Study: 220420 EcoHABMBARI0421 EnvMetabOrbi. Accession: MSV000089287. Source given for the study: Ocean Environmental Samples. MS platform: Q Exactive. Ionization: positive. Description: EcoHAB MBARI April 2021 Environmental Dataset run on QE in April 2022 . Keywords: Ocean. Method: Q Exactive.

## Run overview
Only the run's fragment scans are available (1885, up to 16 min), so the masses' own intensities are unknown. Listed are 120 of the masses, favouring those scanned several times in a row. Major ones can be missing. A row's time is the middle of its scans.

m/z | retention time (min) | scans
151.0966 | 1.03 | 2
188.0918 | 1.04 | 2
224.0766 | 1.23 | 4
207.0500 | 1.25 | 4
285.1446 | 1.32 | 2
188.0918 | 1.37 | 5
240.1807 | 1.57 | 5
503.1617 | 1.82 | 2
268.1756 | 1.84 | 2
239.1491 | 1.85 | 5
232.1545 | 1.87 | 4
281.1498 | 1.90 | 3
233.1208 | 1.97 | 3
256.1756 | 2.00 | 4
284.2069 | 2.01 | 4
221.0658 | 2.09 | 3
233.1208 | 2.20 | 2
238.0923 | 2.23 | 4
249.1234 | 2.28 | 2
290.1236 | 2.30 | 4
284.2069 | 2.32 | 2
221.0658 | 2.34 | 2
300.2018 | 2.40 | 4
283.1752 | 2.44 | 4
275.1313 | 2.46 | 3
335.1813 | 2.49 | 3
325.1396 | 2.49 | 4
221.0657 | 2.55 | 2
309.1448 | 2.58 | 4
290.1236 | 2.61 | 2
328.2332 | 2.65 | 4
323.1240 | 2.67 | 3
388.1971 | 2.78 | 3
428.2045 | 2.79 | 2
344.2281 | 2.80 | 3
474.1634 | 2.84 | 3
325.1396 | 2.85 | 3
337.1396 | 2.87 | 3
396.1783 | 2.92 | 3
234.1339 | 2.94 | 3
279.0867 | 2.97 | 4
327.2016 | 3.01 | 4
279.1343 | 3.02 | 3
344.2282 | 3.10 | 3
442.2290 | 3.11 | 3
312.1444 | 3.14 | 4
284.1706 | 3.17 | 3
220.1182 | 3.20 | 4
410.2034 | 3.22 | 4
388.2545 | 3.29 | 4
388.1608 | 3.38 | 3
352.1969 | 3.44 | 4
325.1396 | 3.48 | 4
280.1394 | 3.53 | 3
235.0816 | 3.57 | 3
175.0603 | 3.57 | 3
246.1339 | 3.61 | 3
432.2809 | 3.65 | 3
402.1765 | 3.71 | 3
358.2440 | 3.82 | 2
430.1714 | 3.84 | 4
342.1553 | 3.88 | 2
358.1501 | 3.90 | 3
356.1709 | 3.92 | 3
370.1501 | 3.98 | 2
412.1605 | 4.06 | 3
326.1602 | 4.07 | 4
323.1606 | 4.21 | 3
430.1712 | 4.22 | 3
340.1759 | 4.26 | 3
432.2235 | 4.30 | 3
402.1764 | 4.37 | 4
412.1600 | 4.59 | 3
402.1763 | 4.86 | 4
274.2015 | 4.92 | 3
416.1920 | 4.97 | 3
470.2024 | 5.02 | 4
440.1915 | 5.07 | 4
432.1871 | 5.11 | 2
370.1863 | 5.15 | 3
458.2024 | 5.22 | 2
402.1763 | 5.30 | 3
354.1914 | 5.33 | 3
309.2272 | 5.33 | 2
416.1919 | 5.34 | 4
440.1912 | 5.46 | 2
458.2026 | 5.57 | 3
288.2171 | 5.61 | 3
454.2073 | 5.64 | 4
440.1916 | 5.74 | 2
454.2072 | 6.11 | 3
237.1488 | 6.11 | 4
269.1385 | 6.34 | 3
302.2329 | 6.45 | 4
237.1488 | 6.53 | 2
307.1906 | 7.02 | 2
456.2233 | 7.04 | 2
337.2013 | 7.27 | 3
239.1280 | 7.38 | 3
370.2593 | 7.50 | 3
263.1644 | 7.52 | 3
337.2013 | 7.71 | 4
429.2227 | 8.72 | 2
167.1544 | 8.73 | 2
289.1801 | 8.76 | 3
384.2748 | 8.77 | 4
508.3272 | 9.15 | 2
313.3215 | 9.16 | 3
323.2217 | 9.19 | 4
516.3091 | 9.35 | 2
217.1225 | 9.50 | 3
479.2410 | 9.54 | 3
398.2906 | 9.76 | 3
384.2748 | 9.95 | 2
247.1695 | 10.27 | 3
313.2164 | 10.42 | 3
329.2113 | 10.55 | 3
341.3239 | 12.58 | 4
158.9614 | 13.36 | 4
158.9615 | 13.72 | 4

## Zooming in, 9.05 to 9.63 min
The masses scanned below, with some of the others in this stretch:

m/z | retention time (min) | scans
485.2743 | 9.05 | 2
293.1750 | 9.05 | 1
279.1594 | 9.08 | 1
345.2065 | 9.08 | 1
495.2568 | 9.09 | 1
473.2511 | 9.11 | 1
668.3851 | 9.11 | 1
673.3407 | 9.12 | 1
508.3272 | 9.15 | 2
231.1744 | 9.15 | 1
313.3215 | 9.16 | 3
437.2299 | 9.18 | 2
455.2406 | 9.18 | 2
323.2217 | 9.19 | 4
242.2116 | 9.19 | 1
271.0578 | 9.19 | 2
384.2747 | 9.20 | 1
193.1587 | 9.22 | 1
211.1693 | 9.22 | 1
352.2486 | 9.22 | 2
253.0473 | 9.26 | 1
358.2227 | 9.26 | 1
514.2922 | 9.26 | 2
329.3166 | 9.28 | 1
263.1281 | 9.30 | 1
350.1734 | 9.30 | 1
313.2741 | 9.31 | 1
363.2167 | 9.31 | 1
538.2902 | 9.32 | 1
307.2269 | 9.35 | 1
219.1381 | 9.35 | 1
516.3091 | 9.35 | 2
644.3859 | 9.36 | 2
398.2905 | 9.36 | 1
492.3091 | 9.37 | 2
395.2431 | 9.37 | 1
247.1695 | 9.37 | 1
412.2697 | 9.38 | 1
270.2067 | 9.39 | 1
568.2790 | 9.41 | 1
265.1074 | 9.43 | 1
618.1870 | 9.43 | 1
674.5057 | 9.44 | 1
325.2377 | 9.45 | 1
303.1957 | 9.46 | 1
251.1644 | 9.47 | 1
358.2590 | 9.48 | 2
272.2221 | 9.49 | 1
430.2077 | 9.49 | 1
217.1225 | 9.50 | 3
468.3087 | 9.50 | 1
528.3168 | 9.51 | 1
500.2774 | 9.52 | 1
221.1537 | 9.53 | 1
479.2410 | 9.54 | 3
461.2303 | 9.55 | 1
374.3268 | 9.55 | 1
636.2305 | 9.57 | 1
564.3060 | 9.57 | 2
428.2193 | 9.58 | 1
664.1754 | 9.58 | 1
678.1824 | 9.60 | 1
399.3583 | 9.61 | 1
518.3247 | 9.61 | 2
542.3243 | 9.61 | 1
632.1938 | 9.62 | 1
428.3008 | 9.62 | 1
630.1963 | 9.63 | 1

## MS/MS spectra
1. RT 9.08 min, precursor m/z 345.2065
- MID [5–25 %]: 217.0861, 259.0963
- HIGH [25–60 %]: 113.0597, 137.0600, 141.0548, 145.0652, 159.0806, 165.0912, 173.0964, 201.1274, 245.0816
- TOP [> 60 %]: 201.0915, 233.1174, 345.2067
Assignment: Ion formula C21H29O4+; adduct and structure open.
Peak assignments:
  113.0597 = C6H9O2+
  137.0600 = C8H9O2+
  141.0548 = C7H9O3+
  145.0652 = C10H9O+
  159.0806 = C11H11O+
  165.0912 = C10H13O2+
  173.0964 = C12H13O+
  201.0915 = C13H13O2+
  201.1274 = C14H17O+
  217.0861 = C13H13O3+
  233.1174 = C14H17O3+
  245.0816 = C14H13O4+
  259.0963 = C15H15O4+
  345.2067 = C21H29O4+ precursor

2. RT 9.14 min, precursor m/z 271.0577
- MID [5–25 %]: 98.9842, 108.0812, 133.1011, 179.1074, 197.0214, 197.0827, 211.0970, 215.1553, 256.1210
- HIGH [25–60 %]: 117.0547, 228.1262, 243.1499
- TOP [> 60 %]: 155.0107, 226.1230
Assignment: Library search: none. No confident formula. By mass alone: 117.0547 C5H9O3+, 108.0812 C7H10N+.

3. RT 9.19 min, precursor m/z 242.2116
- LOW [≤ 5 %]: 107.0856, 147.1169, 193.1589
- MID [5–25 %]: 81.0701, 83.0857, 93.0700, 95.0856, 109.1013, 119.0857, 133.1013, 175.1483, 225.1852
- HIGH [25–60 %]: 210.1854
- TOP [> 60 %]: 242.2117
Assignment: Ion formula C14H28NO2+; adduct and structure open.
Peak assignments:
  81.0701 = C6H9+
  83.0857 = C6H11+
  93.0700 = C7H9+
  95.0856 = C7H11+
  107.0856 = C8H11+
  109.1013 = C8H13+
  119.0857 = C9H11+
  133.1013 = C10H13+
  147.1169 = C11H15+
  175.1483 = C13H19+
  193.1589 = C13H21O+
  210.1854 = C13H24NO+
  225.1852 = C14H25O2+
  242.2117 = C14H28NO2+ precursor

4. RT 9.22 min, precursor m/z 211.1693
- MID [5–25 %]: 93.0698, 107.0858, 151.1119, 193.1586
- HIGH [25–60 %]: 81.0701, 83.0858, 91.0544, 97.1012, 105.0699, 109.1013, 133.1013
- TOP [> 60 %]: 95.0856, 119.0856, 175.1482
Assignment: Ion formula C13H23O2+; adduct and structure open.
Peak assignments:
  81.0701 = C6H9+
  83.0858 = C6H11+
  91.0544 = C7H7+
  93.0698 = C7H9+
  95.0856 = C7H11+
  97.1012 = C7H13+
  105.0699 = C8H9+
  107.0858 = C8H11+
  109.1013 = C8H13+
  133.1013 = C10H13+
  151.1119 = C10H15O+
  175.1482 = C13H19+
  193.1586 = C13H21O+

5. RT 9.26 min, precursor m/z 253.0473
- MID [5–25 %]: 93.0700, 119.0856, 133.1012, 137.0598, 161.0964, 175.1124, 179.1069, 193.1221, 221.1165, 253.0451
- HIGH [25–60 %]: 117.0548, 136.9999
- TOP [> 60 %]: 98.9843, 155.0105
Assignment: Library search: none. Tentative formulas, best first: C8H14O7P+ 0.30. By mass alone: 117.0548 C5H9O3+, 93.0700 C7H9+.

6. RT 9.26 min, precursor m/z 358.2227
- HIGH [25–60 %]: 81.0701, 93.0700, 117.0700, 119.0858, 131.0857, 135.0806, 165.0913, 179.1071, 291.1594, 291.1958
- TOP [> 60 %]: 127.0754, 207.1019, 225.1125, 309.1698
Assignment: Best ion formula, uncertain: C18H32NO6+.
Peak assignments:
  81.0701 = C6H9+
  93.0700 = C7H9+
  117.0700 = C9H9+
  119.0858 = C9H11+
  127.0754 = C7H11O2+
  131.0857 = C10H11+
  135.0806 = C9H11O+
  165.0913 = C10H13O2+
  179.1071 = C11H15O2+
  225.1125 = C12H17O4+
  291.1594 = C17H23O4+
  309.1698 = C17H25O5+

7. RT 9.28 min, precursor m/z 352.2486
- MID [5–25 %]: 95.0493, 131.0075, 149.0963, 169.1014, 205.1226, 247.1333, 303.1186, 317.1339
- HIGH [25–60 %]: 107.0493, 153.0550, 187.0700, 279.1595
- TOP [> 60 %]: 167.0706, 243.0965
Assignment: C20H34NO4+; most likely C20H30O4 as [M+NH4]+. No structure assigned.
Peak assignments:
  95.0493 = C6H7O+
  107.0493 = C7H7O+
  149.0963 = C10H13O+
  153.0550 = C8H9O3+
  167.0706 = C9H11O3+
  169.1014 = C13H13+
  205.1226 = C13H17O2+
  279.1595 = C16H23O4+

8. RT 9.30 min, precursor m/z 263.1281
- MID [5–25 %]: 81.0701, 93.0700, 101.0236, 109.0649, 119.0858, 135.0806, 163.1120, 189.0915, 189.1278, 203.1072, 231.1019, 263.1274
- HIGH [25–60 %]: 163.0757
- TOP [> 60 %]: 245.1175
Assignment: Ion formula C15H19O4+; adduct and structure open.
Peak assignments:
  81.0701 = C6H9+
  93.0700 = C7H9+
  101.0236 = C4H5O3+
  109.0649 = C7H9O+
  119.0858 = C9H11+
  135.0806 = C9H11O+
  163.0757 = C10H11O2+
  163.1120 = C11H15O+
  189.0915 = C12H13O2+
  189.1278 = C13H17O+
  203.1072 = C13H15O2+
  231.1019 = C14H15O3+
  245.1175 = C15H17O3+
  263.1274 = C15H19O4+ precursor

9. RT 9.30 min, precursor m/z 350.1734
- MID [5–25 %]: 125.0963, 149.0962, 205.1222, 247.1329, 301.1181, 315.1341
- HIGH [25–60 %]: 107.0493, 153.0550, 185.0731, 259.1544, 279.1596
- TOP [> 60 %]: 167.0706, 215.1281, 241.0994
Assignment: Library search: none. No confident formula. By mass alone: 167.0706 C9H11O3+, 153.0550 C8H9O3+, 149.0962 C10H13O+, 125.0963 C8H13O+, 107.0493 C7H7O+.

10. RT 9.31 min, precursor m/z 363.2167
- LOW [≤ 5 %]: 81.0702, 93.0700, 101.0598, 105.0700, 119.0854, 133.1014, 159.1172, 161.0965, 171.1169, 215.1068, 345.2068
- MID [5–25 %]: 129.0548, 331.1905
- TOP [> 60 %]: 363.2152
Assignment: C21H31O5+; most likely C21H30O5 as [M+H]+. No structure assigned.
Peak assignments:
  81.0702 = C6H9+
  93.0700 = C7H9+
  101.0598 = C5H9O2+
  105.0700 = C8H9+
  119.0854 = C9H11+
  129.0548 = C6H9O3+
  133.1014 = C10H13+
  159.1172 = C12H15+
  161.0965 = C11H13O+
  171.1169 = C13H15+
  215.1068 = C14H15O2+
  331.1905 = C20H27O4+
  345.2068 = C21H29O4+
  363.2152 = C21H31O5+ precursor

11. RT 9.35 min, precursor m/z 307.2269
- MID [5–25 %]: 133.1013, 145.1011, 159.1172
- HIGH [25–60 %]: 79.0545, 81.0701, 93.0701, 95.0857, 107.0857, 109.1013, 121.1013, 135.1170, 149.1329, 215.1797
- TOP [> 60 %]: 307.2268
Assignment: Ion formula C19H31O3+; adduct and structure open.
Peak assignments:
  79.0545 = C6H7+
  81.0701 = C6H9+
  93.0701 = C7H9+
  95.0857 = C7H11+
  107.0857 = C8H11+
  109.1013 = C8H13+
  121.1013 = C9H13+
  133.1013 = C10H13+
  135.1170 = C10H15+
  145.1011 = C11H13+
  149.1329 = C11H17+
  159.1172 = C12H15+
  215.1797 = C16H23+
  307.2268 = C19H31O3+ precursor

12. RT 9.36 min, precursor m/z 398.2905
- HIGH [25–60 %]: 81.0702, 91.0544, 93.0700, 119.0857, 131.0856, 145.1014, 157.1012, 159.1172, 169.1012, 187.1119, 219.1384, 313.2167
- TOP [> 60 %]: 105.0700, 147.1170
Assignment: C22H40NO5+; most likely C22H36O5 as [M+NH4]+. No structure assigned.
Peak assignments:
  81.0702 = C6H9+
  91.0544 = C7H7+
  93.0700 = C7H9+
  105.0700 = C8H9+
  119.0857 = C9H11+
  131.0856 = C10H11+
  145.1014 = C11H13+
  147.1170 = C11H15+
  157.1012 = C12H13+
  159.1172 = C12H15+
  169.1012 = C13H13+
  187.1119 = C13H15O+
  313.2167 = C21H29O2+

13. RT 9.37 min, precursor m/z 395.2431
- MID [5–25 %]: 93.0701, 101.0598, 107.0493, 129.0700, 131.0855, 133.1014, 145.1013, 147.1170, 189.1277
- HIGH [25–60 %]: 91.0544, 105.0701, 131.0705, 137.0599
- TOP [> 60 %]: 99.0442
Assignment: C22H35O6+; most likely C22H34O6 as [M+H]+. No structure assigned.
Peak assignments:
  91.0544 = C7H7+
  93.0701 = C7H9+
  99.0442 = C5H7O2+
  101.0598 = C5H9O2+
  105.0701 = C8H9+
  107.0493 = C7H7O+
  129.0700 = C10H9+
  131.0705 = C6H11O3+
  131.0855 = C10H11+
  133.1014 = C10H13+
  137.0599 = C8H9O2+
  145.1013 = C11H13+
  147.1170 = C11H15+
  189.1277 = C13H17O+

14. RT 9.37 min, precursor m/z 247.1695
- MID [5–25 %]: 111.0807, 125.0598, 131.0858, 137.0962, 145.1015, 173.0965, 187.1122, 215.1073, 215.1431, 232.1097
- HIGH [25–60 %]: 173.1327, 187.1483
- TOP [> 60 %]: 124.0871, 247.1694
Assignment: Ion formula C16H23O2+; adduct and structure open.
Peak assignments:
  111.0807 = C7H11O+
  125.0598 = C7H9O2+
  131.0858 = C10H11+
  137.0962 = C9H13O+
  145.1015 = C11H13+
  173.0965 = C12H13O+
  173.1327 = C13H17+
  187.1122 = C13H15O+
  187.1483 = C14H19+
  215.1431 = C15H19O+
  247.1694 = C16H23O2+ precursor

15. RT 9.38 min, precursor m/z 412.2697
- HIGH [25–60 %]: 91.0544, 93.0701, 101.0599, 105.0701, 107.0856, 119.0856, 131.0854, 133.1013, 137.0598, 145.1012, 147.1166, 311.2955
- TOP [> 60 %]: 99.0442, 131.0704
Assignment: Comes out with scan 13, and the two masses fit one molecule, C22H34O6, as [M+H]+ there and [M+NH4]+ here. The ion is then C22H38NO6+.
Peak assignments:
  91.0544 = C7H7+
  93.0701 = C7H9+
  99.0442 = C5H7O2+
  101.0599 = C5H9O2+
  105.0701 = C8H9+
  107.0856 = C8H11+
  119.0856 = C9H11+
  131.0704 = C6H11O3+
  131.0854 = C10H11+
  133.1013 = C10H13+
  137.0598 = C8H9O2+
  145.1012 = C11H13+
  147.1166 = C11H15+

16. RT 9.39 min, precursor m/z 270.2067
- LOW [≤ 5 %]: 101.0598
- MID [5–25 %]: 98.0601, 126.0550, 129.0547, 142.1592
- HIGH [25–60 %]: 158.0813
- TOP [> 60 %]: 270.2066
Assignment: Ion formula C15H28NO3+; adduct and structure open.
Peak assignments:
  98.0601 = C5H8NO+
  101.0598 = C5H9O2+
  126.0550 = C6H8NO2+
  129.0547 = C6H9O3+
  142.1592 = C9H20N+
  158.0813 = C7H12NO3+
  270.2066 = C15H28NO3+ precursor

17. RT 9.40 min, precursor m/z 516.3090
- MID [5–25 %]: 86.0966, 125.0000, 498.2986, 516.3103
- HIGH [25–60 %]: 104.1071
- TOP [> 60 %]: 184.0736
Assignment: Fragments are those of a lysophosphatidylcholine. Mass fits LPC 18:4, C26H46NO7P, as [M+H]+.
Peak assignments:
  86.0966 = C5H12N+
  104.1071 = C5H14NO+
  125.0000 = C2H6O4P+
  184.0736 = C5H15NO4P+
  498.2986 = C26H45NO6P+
  516.3103 = C26H47NO7P+ precursor

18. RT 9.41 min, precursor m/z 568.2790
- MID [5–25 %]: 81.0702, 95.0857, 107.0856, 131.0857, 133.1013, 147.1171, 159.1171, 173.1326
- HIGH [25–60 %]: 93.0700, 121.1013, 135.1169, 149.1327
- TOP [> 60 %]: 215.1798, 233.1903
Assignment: A weak lead: SQMG 16:3, C25H42O11S, [M+NH4]+.
Peak assignments:
  81.0702 = C6H9+
  93.0700 = C7H9+
  95.0857 = C7H11+
  107.0856 = C8H11+
  121.1013 = C9H13+
  131.0857 = C10H11+
  133.1013 = C10H13+
  135.1169 = C10H15+
  147.1171 = C11H15+
  149.1327 = C11H17+
  159.1171 = C12H15+
  173.1326 = C13H17+
  215.1798 = C16H23+
  233.1903 = C16H25O+

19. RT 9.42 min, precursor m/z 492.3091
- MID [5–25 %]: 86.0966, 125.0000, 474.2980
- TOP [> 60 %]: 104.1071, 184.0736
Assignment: Level 3: LPC 16:2 | C24H46NO7P | [M+H]+. The chain is known only by its carbons and double bonds.
Peak assignments:
  86.0966 = C5H12N+
  104.1071 = C5H14NO+
  125.0000 = C2H6O4P+
  184.0736 = C5H15NO4P+
  474.2980 = C24H45NO6P+

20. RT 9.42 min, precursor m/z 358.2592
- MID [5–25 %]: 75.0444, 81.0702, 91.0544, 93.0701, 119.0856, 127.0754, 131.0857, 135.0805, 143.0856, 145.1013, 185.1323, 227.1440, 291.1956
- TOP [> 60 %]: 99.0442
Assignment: Best ion formula, uncertain: C19H36NO5+.
Peak assignments:
  75.0444 = C3H7O2+
  81.0702 = C6H9+
  91.0544 = C7H7+
  93.0701 = C7H9+
  99.0442 = C5H7O2+
  119.0856 = C9H11+
  127.0754 = C7H11O2+
  131.0857 = C10H11+
  135.0805 = C9H11O+
  143.0856 = C11H11+
  145.1013 = C11H13+
  185.1323 = C14H17+
  227.1440 = C16H19O+
  291.1956 = C18H27O3+

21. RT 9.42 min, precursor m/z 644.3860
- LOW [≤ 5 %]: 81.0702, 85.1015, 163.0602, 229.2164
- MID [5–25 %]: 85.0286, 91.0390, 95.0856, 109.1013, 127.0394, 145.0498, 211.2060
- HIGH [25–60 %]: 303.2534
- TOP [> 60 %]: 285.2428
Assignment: Best ion formula, uncertain: C29H58NO14+.
Peak assignments:
  81.0702 = C6H9+
  85.0286 = C4H5O2+
  85.1015 = C6H13+
  91.0390 = C3H7O3+
  95.0856 = C7H11+
  109.1013 = C8H13+
  127.0394 = C6H7O3+
  145.0498 = C6H9O4+
  163.0602 = C6H11O5+
  211.2060 = C14H27O+
  229.2164 = C14H29O2+
  285.2428 = C17H33O3+
  303.2534 = C17H35O4+

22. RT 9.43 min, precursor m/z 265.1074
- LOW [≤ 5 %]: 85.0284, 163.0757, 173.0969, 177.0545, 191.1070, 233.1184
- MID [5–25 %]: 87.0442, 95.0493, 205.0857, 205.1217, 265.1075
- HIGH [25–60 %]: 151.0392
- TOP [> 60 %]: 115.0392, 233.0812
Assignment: C14H17O5+; most likely C14H16O5 as [M+H]+. No structure assigned.
Peak assignments:
  85.0284 = C4H5O2+
  87.0442 = C4H7O2+
  95.0493 = C6H7O+
  115.0392 = C5H7O3+
  151.0392 = C8H7O3+
  163.0757 = C10H11O2+
  173.0969 = C12H13O+
  177.0545 = C10H9O3+
  191.1070 = C12H15O2+
  205.0857 = C12H13O3+
  233.0812 = C13H13O4+
  265.1075 = C14H17O5+ precursor

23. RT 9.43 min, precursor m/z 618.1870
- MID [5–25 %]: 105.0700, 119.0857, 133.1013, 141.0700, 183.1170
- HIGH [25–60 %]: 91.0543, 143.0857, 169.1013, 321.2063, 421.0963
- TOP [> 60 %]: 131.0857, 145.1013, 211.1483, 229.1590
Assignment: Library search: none. Tentative formulas, best first: C22H36NO19+ 0.50. If C22H36NO19+: fragments: 321.2063 C19H29O4+, 229.1590 C16H21O+, 211.1483 C16H19+, 183.1170 C14H15+, 169.1013 C13H13+, 145.1013 C11H13+, 143.0857 C11H11+, 141.0700 C11H9+, 133.1013 C10H13+, 131.0857 C10H11+, 119.0857 C9H11+, 105.0700 C8H9+, 91.0543 C7H7+.

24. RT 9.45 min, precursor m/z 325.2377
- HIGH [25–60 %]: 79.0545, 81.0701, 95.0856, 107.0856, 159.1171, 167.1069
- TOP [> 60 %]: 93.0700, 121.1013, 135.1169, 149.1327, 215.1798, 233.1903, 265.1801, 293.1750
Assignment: Ion formula C19H33O4+; adduct and structure open.
Peak assignments:
  79.0545 = C6H7+
  81.0701 = C6H9+
  93.0700 = C7H9+
  95.0856 = C7H11+
  107.0856 = C8H11+
  121.1013 = C9H13+
  135.1169 = C10H15+
  149.1327 = C11H17+
  159.1171 = C12H15+
  167.1069 = C10H15O2+
  215.1798 = C16H23+
  233.1903 = C16H25O+
  265.1801 = C16H25O3+

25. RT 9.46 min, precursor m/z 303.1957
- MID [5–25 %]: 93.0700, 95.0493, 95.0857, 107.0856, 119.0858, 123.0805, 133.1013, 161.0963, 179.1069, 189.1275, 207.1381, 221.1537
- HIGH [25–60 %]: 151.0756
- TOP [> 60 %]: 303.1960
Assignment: Ion formula C19H27O3+; adduct and structure open.
Peak assignments:
  93.0700 = C7H9+
  95.0493 = C6H7O+
  95.0857 = C7H11+
  107.0856 = C8H11+
  119.0858 = C9H11+
  123.0805 = C8H11O+
  133.1013 = C10H13+
  151.0756 = C9H11O2+
  161.0963 = C11H13O+
  179.1069 = C11H15O2+
  189.1275 = C13H17O+
  207.1381 = C13H19O2+
  221.1537 = C14H21O2+
  303.1960 = C19H27O3+ precursor

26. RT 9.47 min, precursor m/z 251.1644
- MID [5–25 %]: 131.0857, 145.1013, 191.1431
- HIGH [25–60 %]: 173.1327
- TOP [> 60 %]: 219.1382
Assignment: C15H23O3+; most likely C15H22O3 as [M+H]+. No structure assigned.
Structure candidates for C15H22O3 [M+H]+, most likely first:
  C=C1C2CCC(C)(C)C1CCC(=O)C2C(=O)OC 0.06
  3-(2-adamantyl)-2-(methoxymethyl)prop-2-enoic acid, COCC(=CC1C2CC3CC(C2)CC1C3)C(=O)O 0.04
  none of these 0.90
Peak assignments:
  131.0857 = C10H11+
  145.1013 = C11H13+
  173.1327 = C13H17+
  191.1431 = C13H19O+
  219.1382 = C14H19O2+

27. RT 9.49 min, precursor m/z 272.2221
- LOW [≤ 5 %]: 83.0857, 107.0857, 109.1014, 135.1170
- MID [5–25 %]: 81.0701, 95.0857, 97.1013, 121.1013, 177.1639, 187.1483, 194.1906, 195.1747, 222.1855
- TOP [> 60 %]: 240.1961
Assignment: Ion formula C15H30NO3+; adduct and structure open.
Peak assignments:
  81.0701 = C6H9+
  83.0857 = C6H11+
  95.0857 = C7H11+
  97.1013 = C7H13+
  107.0857 = C8H11+
  109.1014 = C8H13+
  121.1013 = C9H13+
  135.1170 = C10H15+
  177.1639 = C13H21+
  187.1483 = C14H19+
  194.1906 = C13H24N+
  195.1747 = C13H23O+
  222.1855 = C14H24NO+
  240.1961 = C14H26NO2+

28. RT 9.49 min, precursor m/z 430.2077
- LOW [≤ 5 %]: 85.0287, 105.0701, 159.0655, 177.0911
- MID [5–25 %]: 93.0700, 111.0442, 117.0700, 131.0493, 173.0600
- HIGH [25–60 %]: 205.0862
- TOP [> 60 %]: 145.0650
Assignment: Best ion formula, uncertain: C20H32NO9+.
Peak assignments:
  85.0287 = C4H5O2+
  93.0700 = C7H9+
  105.0701 = C8H9+
  111.0442 = C6H7O2+
  117.0700 = C9H9+
  131.0493 = C9H7O+
  145.0650 = C10H9O+
  159.0655 = C7H11O4+
  173.0600 = C11H9O2+
  177.0911 = C11H13O2+
  205.0862 = C12H13O3+

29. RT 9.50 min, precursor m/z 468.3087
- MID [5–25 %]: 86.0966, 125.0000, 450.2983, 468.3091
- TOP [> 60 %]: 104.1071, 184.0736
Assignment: [M+H]+ of LPC 14:0, C22H46NO7P (rule-based lipid annotation).
Peak assignments:
  86.0966 = C5H12N+
  104.1071 = C5H14NO+
  125.0000 = C2H6O4P+
  184.0736 = C5H15NO4P+
  450.2983 = C22H45NO6P+
  468.3091 = C22H47NO7P+ precursor

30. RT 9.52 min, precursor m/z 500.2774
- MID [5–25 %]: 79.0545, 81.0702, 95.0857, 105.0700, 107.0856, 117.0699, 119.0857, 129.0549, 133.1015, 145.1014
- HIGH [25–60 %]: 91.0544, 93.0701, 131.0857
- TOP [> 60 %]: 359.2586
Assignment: LPE 20:5, C25H42NO7P, [M+H]+; lysophosphatidylethanolamine by its class-specific fragments.
Peak assignments:
  79.0545 = C6H7+
  81.0702 = C6H9+
  91.0544 = C7H7+
  93.0701 = C7H9+
  95.0857 = C7H11+
  105.0700 = C8H9+
  107.0856 = C8H11+
  117.0699 = C9H9+
  119.0857 = C9H11+
  129.0549 = C6H9O3+
  131.0857 = C10H11+
  133.1015 = C10H13+
  145.1014 = C11H13+
  359.2586 = C23H35O3+

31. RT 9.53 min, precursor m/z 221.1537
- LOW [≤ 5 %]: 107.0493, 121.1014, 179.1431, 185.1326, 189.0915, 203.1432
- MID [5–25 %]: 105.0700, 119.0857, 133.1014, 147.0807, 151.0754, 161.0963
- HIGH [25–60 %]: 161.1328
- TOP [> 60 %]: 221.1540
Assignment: Ion formula C14H21O2+; adduct and structure open.
Peak assignments:
  105.0700 = C8H9+
  107.0493 = C7H7O+
  119.0857 = C9H11+
  121.1014 = C9H13+
  133.1014 = C10H13+
  147.0807 = C10H11O+
  151.0754 = C9H11O2+
  161.0963 = C11H13O+
  161.1328 = C12H17+
  179.1431 = C12H19O+
  185.1326 = C14H17+
  203.1432 = C14H19O+
  221.1540 = C14H21O2+ precursor

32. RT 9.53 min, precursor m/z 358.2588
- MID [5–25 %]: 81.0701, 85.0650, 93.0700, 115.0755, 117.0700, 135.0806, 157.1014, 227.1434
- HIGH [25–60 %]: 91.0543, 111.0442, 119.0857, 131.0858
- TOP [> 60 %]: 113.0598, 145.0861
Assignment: C19H36NO5+; most likely C19H32O5 as [M+NH4]+. No structure assigned.
Peak assignments:
  81.0701 = C6H9+
  85.0650 = C5H9O+
  91.0543 = C7H7+
  93.0700 = C7H9+
  111.0442 = C6H7O2+
  113.0598 = C6H9O2+
  115.0755 = C6H11O2+
  117.0700 = C9H9+
  119.0857 = C9H11+
  131.0858 = C10H11+
  135.0806 = C9H11O+
  145.0861 = C7H13O3+
  157.1014 = C12H13+
  227.1434 = C16H19O+

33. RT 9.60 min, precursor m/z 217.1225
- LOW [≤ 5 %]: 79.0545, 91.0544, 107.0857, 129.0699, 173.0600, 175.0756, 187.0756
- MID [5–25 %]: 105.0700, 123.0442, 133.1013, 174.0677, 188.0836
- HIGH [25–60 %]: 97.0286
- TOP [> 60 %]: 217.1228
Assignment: Ion formula C14H17O2+; adduct and structure open.
Peak assignments:
  79.0545 = C6H7+
  91.0544 = C7H7+
  97.0286 = C5H5O2+
  105.0700 = C8H9+
  107.0857 = C8H11+
  123.0442 = C7H7O2+
  129.0699 = C10H9+
  133.1013 = C10H13+
  173.0600 = C11H9O2+
  174.0677 = C11H10O2+•
  175.0756 = C11H11O2+
  187.0756 = C12H11O2+
  188.0836 = C12H12O2+•
  217.1228 = C14H17O2+ precursor

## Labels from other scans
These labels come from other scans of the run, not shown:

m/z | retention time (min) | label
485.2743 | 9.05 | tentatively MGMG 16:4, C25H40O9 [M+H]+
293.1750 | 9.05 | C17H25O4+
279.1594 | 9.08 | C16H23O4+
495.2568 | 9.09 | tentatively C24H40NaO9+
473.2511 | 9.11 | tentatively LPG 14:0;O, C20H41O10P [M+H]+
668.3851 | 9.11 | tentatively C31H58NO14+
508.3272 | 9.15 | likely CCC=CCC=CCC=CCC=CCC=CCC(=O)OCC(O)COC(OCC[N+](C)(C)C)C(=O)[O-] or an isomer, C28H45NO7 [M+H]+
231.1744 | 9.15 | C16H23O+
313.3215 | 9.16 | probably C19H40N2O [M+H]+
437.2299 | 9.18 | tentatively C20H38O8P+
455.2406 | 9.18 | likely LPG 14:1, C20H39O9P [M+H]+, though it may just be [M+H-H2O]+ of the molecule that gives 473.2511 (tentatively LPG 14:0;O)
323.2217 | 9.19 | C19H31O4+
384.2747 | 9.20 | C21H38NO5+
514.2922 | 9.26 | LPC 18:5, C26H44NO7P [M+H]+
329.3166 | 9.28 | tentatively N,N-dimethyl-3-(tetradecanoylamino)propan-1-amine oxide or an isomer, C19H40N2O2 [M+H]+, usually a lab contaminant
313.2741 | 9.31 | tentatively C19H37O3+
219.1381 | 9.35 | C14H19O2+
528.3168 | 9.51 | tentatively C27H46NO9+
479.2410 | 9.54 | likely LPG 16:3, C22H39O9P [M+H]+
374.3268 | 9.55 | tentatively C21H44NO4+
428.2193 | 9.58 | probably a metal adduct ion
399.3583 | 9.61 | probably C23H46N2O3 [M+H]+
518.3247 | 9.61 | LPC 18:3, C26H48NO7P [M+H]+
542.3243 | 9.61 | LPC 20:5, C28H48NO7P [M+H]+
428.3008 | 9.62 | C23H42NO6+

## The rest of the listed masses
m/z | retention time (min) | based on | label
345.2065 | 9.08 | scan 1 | C21H29O4+
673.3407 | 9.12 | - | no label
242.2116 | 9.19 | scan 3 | C14H28NO2+
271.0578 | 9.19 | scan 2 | no label
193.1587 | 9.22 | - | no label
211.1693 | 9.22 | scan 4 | C13H23O2+
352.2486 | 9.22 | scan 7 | probably C20H30O4 [M+NH4]+
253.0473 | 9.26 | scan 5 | no label
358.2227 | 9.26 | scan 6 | tentatively C18H32NO6+
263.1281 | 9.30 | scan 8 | C15H19O4+
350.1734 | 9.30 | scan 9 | no label
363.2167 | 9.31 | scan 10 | probably C21H30O5 [M+H]+
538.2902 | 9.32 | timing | probably [M+Na]+ of the molecule that gives 516.3091 (LPC 18:4)
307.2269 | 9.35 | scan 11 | C19H31O3+
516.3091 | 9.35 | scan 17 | LPC 18:4, C26H46NO7P [M+H]+
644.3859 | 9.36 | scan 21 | tentatively C29H58NO14+
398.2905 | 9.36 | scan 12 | probably C22H36O5 [M+NH4]+
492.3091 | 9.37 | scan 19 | LPC 16:2, C24H46NO7P [M+H]+
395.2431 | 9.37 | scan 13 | probably C22H34O6 [M+H]+
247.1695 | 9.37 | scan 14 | C16H23O2+
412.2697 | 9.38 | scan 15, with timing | probably [M+NH4]+ of the molecule that gives 395.2431 (C22H34O6)
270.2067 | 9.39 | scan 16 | C15H28NO3+
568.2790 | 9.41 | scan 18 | tentatively SQMG 16:3, C25H42O11S [M+NH4]+
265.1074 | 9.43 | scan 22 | probably C14H16O5 [M+H]+
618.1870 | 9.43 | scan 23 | no label
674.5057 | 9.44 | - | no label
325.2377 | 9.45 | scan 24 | C19H33O4+
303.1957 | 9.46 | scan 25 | C19H27O3+
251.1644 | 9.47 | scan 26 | probably C15H22O3 [M+H]+
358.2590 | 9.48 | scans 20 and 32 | probably C19H32O5 [M+NH4]+
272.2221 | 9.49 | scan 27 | C15H30NO3+
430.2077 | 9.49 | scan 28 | tentatively C20H32NO9+
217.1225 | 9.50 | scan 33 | C14H17O2+
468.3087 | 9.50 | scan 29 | LPC 14:0, C22H46NO7P [M+H]+
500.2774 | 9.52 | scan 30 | LPE 20:5, C25H42NO7P [M+H]+
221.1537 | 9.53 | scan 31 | C14H21O2+
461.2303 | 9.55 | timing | probably [M+H-H2O]+ of the molecule that gives 479.2410 (likely LPG 16:3)
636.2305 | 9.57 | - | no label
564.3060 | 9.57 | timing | probably [M+Na]+ of the molecule that gives 542.3243 (LPC 20:5)
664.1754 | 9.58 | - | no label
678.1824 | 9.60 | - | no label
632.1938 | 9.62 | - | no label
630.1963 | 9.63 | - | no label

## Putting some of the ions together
- At 9.35 min, 2 masses probably come from one molecule, LPC 18:4 (C26H46NO7P): 516.3091 [M+H]+ and 538.2902 [M+Na]+.
- At 9.37 min, 2 masses probably come from one molecule, C22H34O6: 395.2431 [M+H]+ and 412.2697 [M+NH4]+.
- At 9.54 min, 2 masses probably come from one molecule, likely LPG 16:3 (C22H39O9P): 479.2410 [M+H]+ and 461.2303 [M+H-H2O]+.
- At 9.61 min, 2 masses probably come from one molecule, LPC 20:5 (C28H48NO7P): 542.3243 [M+H]+ and 564.3060 [M+Na]+.